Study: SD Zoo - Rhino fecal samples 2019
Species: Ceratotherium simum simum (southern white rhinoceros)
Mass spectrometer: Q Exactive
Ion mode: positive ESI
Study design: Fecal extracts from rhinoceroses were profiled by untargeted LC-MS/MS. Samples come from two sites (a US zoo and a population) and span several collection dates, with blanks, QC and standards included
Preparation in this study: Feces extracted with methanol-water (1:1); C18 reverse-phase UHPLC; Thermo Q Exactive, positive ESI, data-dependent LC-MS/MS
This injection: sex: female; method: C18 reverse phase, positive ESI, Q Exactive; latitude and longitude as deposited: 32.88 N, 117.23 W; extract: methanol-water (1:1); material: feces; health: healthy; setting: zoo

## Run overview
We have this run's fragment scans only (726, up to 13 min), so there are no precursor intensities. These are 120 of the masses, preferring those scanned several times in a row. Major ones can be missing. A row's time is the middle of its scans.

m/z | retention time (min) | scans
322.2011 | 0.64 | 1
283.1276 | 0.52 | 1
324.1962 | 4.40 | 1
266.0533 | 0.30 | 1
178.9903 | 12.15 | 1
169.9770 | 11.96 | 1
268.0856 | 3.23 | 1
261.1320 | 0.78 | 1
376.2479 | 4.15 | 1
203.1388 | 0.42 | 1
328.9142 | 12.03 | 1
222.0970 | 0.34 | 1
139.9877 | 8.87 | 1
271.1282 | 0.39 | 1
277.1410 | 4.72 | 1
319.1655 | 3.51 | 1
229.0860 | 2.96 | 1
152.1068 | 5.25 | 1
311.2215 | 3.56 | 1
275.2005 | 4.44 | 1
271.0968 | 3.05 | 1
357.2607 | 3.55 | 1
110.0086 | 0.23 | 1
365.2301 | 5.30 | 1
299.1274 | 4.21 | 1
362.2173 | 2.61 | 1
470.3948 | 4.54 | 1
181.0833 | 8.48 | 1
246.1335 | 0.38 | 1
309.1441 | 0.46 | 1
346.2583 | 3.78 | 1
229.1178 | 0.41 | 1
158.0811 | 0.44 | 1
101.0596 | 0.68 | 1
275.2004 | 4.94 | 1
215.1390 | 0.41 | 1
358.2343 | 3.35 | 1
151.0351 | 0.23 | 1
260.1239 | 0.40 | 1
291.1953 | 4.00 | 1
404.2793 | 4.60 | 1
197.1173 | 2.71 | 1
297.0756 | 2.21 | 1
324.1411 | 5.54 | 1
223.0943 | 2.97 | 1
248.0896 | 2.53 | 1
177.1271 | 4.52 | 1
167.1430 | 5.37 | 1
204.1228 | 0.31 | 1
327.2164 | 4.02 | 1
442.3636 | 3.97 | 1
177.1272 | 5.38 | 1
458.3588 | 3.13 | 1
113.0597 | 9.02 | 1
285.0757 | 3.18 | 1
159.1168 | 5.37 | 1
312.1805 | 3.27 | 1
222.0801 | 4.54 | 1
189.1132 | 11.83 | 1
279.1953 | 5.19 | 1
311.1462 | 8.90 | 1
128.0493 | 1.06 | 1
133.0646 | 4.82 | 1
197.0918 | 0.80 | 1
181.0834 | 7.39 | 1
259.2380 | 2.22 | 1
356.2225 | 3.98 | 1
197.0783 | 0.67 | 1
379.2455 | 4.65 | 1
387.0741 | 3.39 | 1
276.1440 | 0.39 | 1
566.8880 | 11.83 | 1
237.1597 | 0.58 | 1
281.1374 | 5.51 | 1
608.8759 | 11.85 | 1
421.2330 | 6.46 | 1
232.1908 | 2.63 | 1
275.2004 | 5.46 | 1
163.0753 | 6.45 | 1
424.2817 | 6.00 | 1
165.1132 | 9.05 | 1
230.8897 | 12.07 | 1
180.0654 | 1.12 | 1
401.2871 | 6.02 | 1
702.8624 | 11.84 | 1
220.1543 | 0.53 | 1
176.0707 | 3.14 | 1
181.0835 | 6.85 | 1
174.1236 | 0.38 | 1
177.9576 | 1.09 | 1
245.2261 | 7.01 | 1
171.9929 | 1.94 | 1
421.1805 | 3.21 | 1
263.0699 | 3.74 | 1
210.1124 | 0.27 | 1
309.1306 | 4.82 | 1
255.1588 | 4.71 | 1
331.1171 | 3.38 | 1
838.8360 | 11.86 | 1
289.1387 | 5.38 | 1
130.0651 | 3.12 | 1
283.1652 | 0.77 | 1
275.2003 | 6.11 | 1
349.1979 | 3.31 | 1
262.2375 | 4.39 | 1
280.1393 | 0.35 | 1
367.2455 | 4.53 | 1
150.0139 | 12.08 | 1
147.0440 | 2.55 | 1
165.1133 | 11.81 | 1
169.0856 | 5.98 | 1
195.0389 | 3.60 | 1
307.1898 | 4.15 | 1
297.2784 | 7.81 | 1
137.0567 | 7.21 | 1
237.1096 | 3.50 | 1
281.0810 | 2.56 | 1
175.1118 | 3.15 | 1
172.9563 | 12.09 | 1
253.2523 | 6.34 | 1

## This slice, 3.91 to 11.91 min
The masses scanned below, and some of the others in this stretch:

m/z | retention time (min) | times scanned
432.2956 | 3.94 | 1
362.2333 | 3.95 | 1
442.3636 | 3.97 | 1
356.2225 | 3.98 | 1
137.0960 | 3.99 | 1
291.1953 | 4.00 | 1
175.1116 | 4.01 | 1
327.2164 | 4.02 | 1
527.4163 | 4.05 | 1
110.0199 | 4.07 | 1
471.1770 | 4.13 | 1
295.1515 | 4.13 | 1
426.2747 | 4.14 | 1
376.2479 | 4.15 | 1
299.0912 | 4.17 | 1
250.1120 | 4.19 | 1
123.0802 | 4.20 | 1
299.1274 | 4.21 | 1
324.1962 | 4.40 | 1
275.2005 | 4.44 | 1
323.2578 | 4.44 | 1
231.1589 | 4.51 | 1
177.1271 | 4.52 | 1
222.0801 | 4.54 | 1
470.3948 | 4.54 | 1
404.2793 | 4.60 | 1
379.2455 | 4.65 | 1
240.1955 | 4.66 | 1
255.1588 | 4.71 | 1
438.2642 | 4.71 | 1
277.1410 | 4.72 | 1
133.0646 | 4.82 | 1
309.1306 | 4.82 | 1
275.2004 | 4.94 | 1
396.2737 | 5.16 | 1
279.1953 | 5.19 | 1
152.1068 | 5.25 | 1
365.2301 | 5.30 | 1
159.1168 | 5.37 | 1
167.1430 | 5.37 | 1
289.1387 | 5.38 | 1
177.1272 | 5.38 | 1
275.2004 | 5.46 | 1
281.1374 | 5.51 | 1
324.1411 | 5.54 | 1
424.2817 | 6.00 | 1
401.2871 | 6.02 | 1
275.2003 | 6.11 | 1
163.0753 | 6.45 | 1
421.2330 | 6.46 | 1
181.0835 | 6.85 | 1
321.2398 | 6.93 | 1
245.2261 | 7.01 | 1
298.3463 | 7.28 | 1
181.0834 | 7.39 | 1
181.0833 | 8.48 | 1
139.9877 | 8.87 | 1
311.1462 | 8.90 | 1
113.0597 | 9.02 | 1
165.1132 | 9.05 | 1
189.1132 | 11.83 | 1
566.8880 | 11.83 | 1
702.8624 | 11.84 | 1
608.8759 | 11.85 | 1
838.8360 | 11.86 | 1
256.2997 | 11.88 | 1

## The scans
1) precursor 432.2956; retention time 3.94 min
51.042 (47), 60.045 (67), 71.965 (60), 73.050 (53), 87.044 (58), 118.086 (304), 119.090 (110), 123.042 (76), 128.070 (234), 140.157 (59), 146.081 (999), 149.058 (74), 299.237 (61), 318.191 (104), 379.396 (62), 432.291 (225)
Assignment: Ion formula probably C22H42NO7+.
Annotated peaks: 60.045 C2H6NO+; 87.044 C4H7O2+; 118.086 C5H12NO2+; 128.070 C6H10NO2+; 146.081 C6H12NO3+; 299.237 C21H31O+; 318.191 C15H28NO6+; 432.291 C22H42NO7+ precursor

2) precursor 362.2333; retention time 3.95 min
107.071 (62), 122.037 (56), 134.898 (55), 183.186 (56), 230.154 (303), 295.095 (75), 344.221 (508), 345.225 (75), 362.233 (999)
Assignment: Ion formula probably C21H32NO4+.
Annotated peaks: 122.037 C7H6O2+•; 230.154 C15H20NO+; 344.221 C21H30NO3+; 362.233 C21H32NO4+ precursor

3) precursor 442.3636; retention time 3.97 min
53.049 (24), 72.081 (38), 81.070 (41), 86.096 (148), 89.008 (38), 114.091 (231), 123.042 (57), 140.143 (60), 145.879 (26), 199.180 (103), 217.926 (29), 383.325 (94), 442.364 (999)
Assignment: Likely formula C24H47N3O4 ([M+H]+, ion C24H48N3O4+). A better scan would help confirm this.
Annotated peaks: 72.081 C4H10N+; 81.070 C6H9+; 86.096 C5H12N+; 114.091 C6H12NO+; 123.042 C5H5N3O+•; 140.143 C9H18N+; 199.180 C11H23N2O+; 442.364 C24H48N3O4+ precursor
Chance of each structure for C24H47N3O4 [M+H]+: CC(=O)NCCCCNCCCCNC(=O)CCCCCCCCCCCCC(=O)O (in silico) 0.13; none of these 0.87

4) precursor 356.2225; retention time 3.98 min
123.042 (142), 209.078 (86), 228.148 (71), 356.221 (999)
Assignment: Ion formula probably C22H30NO3+. A better scan would help confirm this.

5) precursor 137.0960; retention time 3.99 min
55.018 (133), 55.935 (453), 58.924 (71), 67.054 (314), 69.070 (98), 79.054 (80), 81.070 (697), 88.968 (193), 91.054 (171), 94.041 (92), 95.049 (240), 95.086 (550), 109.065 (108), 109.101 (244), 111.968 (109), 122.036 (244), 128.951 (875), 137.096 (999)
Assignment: The ion is C9H13O+.
Annotated peaks: 55.018 C3H3O+; 67.054 C5H7+; 69.070 C5H9+; 79.054 C6H7+; 81.070 C6H9+; 91.054 C7H7+; 94.041 C6H6O+•; 95.049 C6H7O+; 95.086 C7H11+; 109.065 C7H9O+; 109.101 C8H13+; 137.096 C9H13O+ precursor

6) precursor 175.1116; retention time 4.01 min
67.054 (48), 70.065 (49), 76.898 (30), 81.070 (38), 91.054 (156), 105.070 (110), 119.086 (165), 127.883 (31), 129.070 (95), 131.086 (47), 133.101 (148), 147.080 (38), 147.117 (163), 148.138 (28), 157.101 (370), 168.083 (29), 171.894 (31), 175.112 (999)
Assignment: Mass differences fit H2O to 157.101, CO to 147.117, C2H2O to 133.101, C2H6O to 129.070. Small ions: 157.101 C12H13+, 147.117 C11H15+, 147.080 C10H11O+, 133.101 C10H13+, 131.086 C10H11+, 129.070 C10H9+, 119.086 C9H11+, 105.070 C8H9+, 91.054 C7H7+, 81.070 C6H9+, 67.054 C5H7+. Commonly read as 91.054 (benzyl or tropylium), though other structures fit.

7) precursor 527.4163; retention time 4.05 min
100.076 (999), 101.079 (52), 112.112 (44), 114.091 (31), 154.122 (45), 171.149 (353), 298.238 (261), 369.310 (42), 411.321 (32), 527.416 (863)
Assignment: Ion formula probably C28H55N4O5+. This ion alone may not settle the call.
Annotated peaks: 100.076 C5H10NO+; 112.112 C7H14N+; 154.122 C9H16NO+; 171.149 C9H19N2O+; 298.238 C17H32NO3+; 369.310 C21H41N2O3+; 527.416 C28H55N4O5+ precursor

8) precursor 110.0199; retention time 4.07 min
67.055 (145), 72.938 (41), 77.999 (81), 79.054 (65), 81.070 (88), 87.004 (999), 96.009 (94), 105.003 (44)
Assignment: No annotation.

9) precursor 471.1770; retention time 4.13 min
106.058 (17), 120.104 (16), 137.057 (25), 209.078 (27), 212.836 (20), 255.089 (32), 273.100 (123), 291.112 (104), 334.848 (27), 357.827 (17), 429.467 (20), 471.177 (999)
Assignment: The ion is C27H28NaO6+. This ion alone may not settle the call.

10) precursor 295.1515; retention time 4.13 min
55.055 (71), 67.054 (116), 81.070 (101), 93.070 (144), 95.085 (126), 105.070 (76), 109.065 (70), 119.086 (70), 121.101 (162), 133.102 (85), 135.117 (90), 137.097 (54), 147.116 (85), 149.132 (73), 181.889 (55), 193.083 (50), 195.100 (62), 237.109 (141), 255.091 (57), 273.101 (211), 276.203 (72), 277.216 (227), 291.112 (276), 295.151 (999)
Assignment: Likely formula C14H24O5 ([M+Na]+, ion C14H24NaO5+).
Annotated peaks: 55.055 C4H7+; 67.054 C5H7+; 81.070 C6H9+; 93.070 C7H9+; 95.085 C7H11+; 105.070 C8H9+; 109.065 C7H9O+; 119.086 C9H11+; 121.101 C9H13+; 133.102 C10H13+; 135.117 C10H15+; 137.097 C9H13O+; 147.116 C11H15+; 149.132 C11H17+; 193.083 C9H14NaO3+; 195.100 C9H16NaO3+; 237.109 C11H18NaO4+; 295.151 C14H24NaO5+ precursor

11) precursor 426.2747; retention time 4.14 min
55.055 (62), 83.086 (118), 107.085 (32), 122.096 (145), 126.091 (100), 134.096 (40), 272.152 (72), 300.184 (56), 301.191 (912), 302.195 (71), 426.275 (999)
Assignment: Ion formula probably C25H36N3O3+.
Annotated peaks: 55.055 C4H7+; 83.086 C6H11+; 122.096 C8H12N+; 126.091 C7H12NO+; 134.096 C9H12N+; 301.191 C18H25N2O2+; 426.275 C25H36N3O3+ precursor

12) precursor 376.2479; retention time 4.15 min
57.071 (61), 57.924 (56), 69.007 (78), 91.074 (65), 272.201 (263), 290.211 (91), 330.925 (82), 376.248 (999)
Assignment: Ion formula probably C22H34NO4+.
Annotated peaks: 57.071 C4H9+; 272.201 C18H26NO+; 290.211 C18H28NO2+; 376.248 C22H34NO4+ precursor

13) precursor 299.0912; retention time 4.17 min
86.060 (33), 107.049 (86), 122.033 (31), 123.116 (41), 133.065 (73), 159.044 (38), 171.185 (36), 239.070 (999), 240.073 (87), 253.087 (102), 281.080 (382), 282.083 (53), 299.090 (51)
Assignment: Likely formula C17H14O5 ([M+H]+, ion C17H15O5+).
Annotated peaks: 107.049 C7H7O+; 133.065 C9H9O+; 239.070 C15H11O3+; 253.087 C16H13O3+; 281.080 C17H13O4+; 299.090 C17H15O5+ precursor
Chance of each structure for C17H14O5 [M+H]+: 3-(1,8-dihydroxy-9-oxo-10H-anthracen-2-yl)propanoic acid, O=C(O)CCc1ccc2c(c1O)C(=O)c1c(O)cccc1C2 0.13; none of these 0.87

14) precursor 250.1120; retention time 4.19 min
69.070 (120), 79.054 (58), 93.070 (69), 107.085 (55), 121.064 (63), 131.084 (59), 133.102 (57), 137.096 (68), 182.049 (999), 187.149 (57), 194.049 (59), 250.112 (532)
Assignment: Tentatively N-(3-methylbut-2-enyl)-2-methylsulfanyl-7H-purin-6-amine, CSc1nc(NCC=C(C)C)c2[nH]cnc2n1 (C11H15N5S, [M+H]+).
Annotated peaks: 69.070 C5H9+; 79.054 C6H7+; 93.070 C7H9+; 107.085 C8H11+; 182.049 C6H8N5S+; 194.049 C7H8N5S+; 250.112 C11H16N5S+ precursor
Chance of each structure for C11H15N5S [M+H]+: N-(3-methylbut-2-enyl)-2-methylsulfanyl-7H-purin-6-amine, CSc1nc(NCC=C(C)C)c2[nH]cnc2n1 0.58; none of these 0.42

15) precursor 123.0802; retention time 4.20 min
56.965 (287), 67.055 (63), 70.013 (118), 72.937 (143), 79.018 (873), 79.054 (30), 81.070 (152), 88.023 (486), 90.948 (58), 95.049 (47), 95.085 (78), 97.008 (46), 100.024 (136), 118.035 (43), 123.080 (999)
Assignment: Likely formula C8H10O ([M+H]+, ion C8H11O+).

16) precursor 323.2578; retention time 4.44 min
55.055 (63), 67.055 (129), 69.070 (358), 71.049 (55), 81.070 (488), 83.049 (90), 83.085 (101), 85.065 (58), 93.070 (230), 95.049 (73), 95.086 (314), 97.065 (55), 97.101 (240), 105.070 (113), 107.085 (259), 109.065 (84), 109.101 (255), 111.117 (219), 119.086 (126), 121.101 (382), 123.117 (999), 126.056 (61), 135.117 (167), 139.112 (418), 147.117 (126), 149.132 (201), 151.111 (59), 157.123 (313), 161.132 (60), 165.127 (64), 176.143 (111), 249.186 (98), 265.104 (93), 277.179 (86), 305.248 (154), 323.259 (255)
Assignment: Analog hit: FA 18:1;O2 | [M+H-H2O]+ | delta +26.0157 | +C2H2. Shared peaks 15, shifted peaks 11. That gives C20H35O3+. The link is tentative.
Annotated peaks: 55.055 C4H7+; 67.055 C5H7+; 69.070 C5H9+; 71.049 C4H7O+; 81.070 C6H9+; 83.049 C5H7O+; 83.085 C6H11+; 85.065 C5H9O+; 93.070 C7H9+; 95.049 C6H7O+; 95.086 C7H11+; 97.065 C6H9O+; 97.101 C7H13+; 105.070 C8H9+; 107.085 C8H11+; 109.065 C7H9O+; 109.101 C8H13+; 111.117 C8H15+; 119.086 C9H11+; 121.101 C9H13+; 123.117 C9H15+; 135.117 C10H15+; 139.112 C9H15O+; 147.117 C11H15+; 149.132 C11H17+; 151.111 C10H15O+; 161.132 C12H17+; 165.127 C11H17O+; 305.248 C20H33O2+; 323.259 C20H35O3+ precursor

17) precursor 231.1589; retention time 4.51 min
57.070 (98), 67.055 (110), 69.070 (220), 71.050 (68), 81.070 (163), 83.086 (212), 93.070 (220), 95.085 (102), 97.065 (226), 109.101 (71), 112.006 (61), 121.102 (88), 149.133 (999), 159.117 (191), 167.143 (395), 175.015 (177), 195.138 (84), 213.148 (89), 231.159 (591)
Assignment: [M+H]+ of C12H22O4. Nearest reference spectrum Dodecanedioic acid, C(CCCCCCC(=O)O)CCCC(=O)O; the fit is partial, so an isomer is as likely. Branching and double-bond position are not determined by this spectrum.
Annotated peaks: 57.070 C4H9+; 67.055 C5H7+; 69.070 C5H9+; 71.050 C4H7O+; 81.070 C6H9+; 83.086 C6H11+; 93.070 C7H9+; 95.085 C7H11+; 97.065 C6H9O+; 109.101 C8H13+; 121.102 C9H13+; 149.133 C11H17+; 159.117 C12H15+; 167.143 C11H19O+; 195.138 C12H19O2+; 213.148 C12H21O3+; 231.159 C12H23O4+ precursor

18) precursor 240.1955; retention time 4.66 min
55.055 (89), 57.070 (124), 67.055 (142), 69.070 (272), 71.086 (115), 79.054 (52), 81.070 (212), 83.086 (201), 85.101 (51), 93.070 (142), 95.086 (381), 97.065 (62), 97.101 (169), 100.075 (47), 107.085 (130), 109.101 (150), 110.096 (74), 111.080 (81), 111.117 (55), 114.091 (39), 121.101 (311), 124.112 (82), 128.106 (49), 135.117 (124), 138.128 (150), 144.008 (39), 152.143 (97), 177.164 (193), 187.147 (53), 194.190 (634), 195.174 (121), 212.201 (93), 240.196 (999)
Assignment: The ion is C14H26NO2+.
Annotated peaks: 55.055 C4H7+; 57.070 C4H9+; 67.055 C5H7+; 69.070 C5H9+; 71.086 C5H11+; 79.054 C6H7+; 81.070 C6H9+; 83.086 C6H11+; 85.101 C6H13+; 93.070 C7H9+; 95.086 C7H11+; 97.065 C6H9O+; 97.101 C7H13+; 100.075 C5H10NO+; 107.085 C8H11+; 109.101 C8H13+; 110.096 C7H12N+; 111.080 C7H11O+; 111.117 C8H15+; 114.091 C6H12NO+; 121.101 C9H13+; 124.112 C8H14N+; 128.106 C7H14NO+; 135.117 C10H15+; 138.128 C9H16N+; 152.143 C10H18N+; 177.164 C13H21+; 187.147 C14H19+; 194.190 C13H24N+; 195.174 C13H23O+; 212.201 C13H26NO+; 240.196 C14H26NO2+ precursor
Chance of each structure: 14-amino-14-oxotetradecanoic acid, NC(=O)CCCCCCCCCCCCC(=O)O as [M+H-H2O]+ (in silico) 0.11; azacyclopentadecane-2,15-dione, O=C1CCCCCCCCCCCCC(=O)N1 as [M+H]+ 0.09; 13-cyanotridecanoic acid, N#CCCCCCCCCCCCCC(=O)O as [M+H]+ 0.05; none of these 0.75

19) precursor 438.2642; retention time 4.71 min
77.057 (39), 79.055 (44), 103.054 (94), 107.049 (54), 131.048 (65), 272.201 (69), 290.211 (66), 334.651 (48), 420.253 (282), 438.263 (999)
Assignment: Likely formula C27H35NO4 ([M+H]+, ion C27H36NO4+).
Annotated peaks: 79.055 C6H7+; 103.054 C8H7+; 107.049 C7H7O+; 131.048 C9H7O+; 272.201 C18H26NO+; 290.211 C18H28NO2+; 420.253 C27H34NO3+; 438.263 C27H36NO4+ precursor

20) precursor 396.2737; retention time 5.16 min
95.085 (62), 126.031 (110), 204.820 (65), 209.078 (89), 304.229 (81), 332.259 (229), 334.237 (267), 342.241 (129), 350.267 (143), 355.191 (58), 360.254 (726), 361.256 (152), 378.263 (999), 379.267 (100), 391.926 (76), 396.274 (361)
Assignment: Ion formula probably C22H38NO5+.
Annotated peaks: 95.085 C7H11+; 126.031 C6H6O3+•; 332.259 C21H34NO2+; 334.237 C20H32NO3+; 360.254 C22H34NO3+; 378.263 C22H36NO4+; 396.274 C22H38NO5+ precursor

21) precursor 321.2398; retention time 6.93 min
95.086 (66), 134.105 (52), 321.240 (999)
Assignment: The ion is C18H34NaO3+. This ion alone may not settle the call.
Annotated peaks: 95.086 C7H11+; 321.240 C18H34NaO3+ precursor

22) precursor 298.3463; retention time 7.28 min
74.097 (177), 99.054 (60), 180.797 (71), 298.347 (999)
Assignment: The ion is C20H44N+.
Annotated peaks: 74.097 C4H12N+; 298.347 C20H44N+ precursor

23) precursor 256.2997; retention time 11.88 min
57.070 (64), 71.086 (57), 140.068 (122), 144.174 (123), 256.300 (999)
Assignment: The ion is C17H38N+.
Annotated peaks: 57.070 C4H9+; 71.086 C5H11+; 144.174 C9H22N+; 256.300 C17H38N+ precursor

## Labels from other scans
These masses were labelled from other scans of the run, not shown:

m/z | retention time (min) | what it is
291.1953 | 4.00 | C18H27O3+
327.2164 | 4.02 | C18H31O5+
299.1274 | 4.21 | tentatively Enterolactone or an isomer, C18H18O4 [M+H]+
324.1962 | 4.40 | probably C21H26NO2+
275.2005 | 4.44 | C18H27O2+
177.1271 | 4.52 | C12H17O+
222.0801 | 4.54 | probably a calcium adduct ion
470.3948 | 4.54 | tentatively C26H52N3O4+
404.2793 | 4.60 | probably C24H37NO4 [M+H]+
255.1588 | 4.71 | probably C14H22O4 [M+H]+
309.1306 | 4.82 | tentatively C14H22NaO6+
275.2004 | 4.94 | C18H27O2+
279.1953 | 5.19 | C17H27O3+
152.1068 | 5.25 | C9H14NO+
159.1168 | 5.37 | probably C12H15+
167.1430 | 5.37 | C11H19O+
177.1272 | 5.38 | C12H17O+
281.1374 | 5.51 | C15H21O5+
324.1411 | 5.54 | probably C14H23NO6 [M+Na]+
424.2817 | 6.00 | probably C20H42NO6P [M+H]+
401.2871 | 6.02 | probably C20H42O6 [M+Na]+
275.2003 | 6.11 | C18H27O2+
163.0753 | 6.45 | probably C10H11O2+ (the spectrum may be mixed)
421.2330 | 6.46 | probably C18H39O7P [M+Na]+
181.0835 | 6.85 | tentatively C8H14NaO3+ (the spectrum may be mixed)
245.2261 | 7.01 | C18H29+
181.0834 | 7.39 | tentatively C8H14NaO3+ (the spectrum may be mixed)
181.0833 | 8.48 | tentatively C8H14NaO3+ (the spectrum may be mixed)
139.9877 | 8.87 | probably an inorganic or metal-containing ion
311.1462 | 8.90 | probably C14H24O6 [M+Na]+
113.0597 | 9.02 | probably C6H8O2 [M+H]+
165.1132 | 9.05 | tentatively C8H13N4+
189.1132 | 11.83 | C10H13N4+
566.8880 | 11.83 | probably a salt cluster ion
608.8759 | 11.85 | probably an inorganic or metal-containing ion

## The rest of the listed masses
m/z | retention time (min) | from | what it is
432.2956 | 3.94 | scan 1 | tentatively C22H42NO7+
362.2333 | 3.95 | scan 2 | tentatively C21H32NO4+
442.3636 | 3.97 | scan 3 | probably C24H47N3O4 [M+H]+
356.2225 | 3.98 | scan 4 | tentatively C22H30NO3+
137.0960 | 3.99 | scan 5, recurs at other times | C9H13O+ (perhaps background, or a peak's tail)
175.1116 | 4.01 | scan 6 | unknown
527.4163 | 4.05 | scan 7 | tentatively C28H55N4O5+
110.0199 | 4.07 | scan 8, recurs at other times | unknown (perhaps background, or a peak's tail)
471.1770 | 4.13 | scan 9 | probably C27H28NaO6+
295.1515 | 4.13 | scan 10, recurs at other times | probably C14H24O5 [M+Na]+ (perhaps background, or a peak's tail)
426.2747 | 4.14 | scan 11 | tentatively C25H36N3O3+
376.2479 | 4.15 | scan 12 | tentatively C22H34NO4+
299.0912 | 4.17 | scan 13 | probably C17H14O5 [M+H]+
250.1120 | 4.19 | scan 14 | tentatively N-(3-methylbut-2-enyl)-2-methylsulfanyl-7H-purin-6-amine, C11H15N5S [M+H]+
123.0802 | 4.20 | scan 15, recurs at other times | probably C8H10O [M+H]+ (perhaps background, or a peak's tail)
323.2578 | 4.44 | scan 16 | C20H35O3+
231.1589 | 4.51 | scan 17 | tentatively Dodecanedioic acid or an isomer, C12H22O4 [M+H]+
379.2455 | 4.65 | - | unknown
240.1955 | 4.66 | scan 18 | C14H26NO2+
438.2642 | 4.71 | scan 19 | probably C27H35NO4 [M+H]+
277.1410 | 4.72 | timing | probably [M+Na]+ of the molecule that gives 255.1588 (C14H22O4)
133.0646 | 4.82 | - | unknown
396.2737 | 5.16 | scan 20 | tentatively C22H38NO5+
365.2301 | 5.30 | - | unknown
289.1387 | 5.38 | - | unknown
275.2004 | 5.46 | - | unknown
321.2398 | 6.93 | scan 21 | probably C18H34NaO3+
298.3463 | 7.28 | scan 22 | C20H44N+
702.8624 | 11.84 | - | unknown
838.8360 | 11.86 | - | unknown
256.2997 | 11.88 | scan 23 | C17H38N+

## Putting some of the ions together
- At 4.71 min, 2 masses probably come from one molecule, C14H22O4: 255.1588 [M+H]+ and 277.1410 [M+Na]+.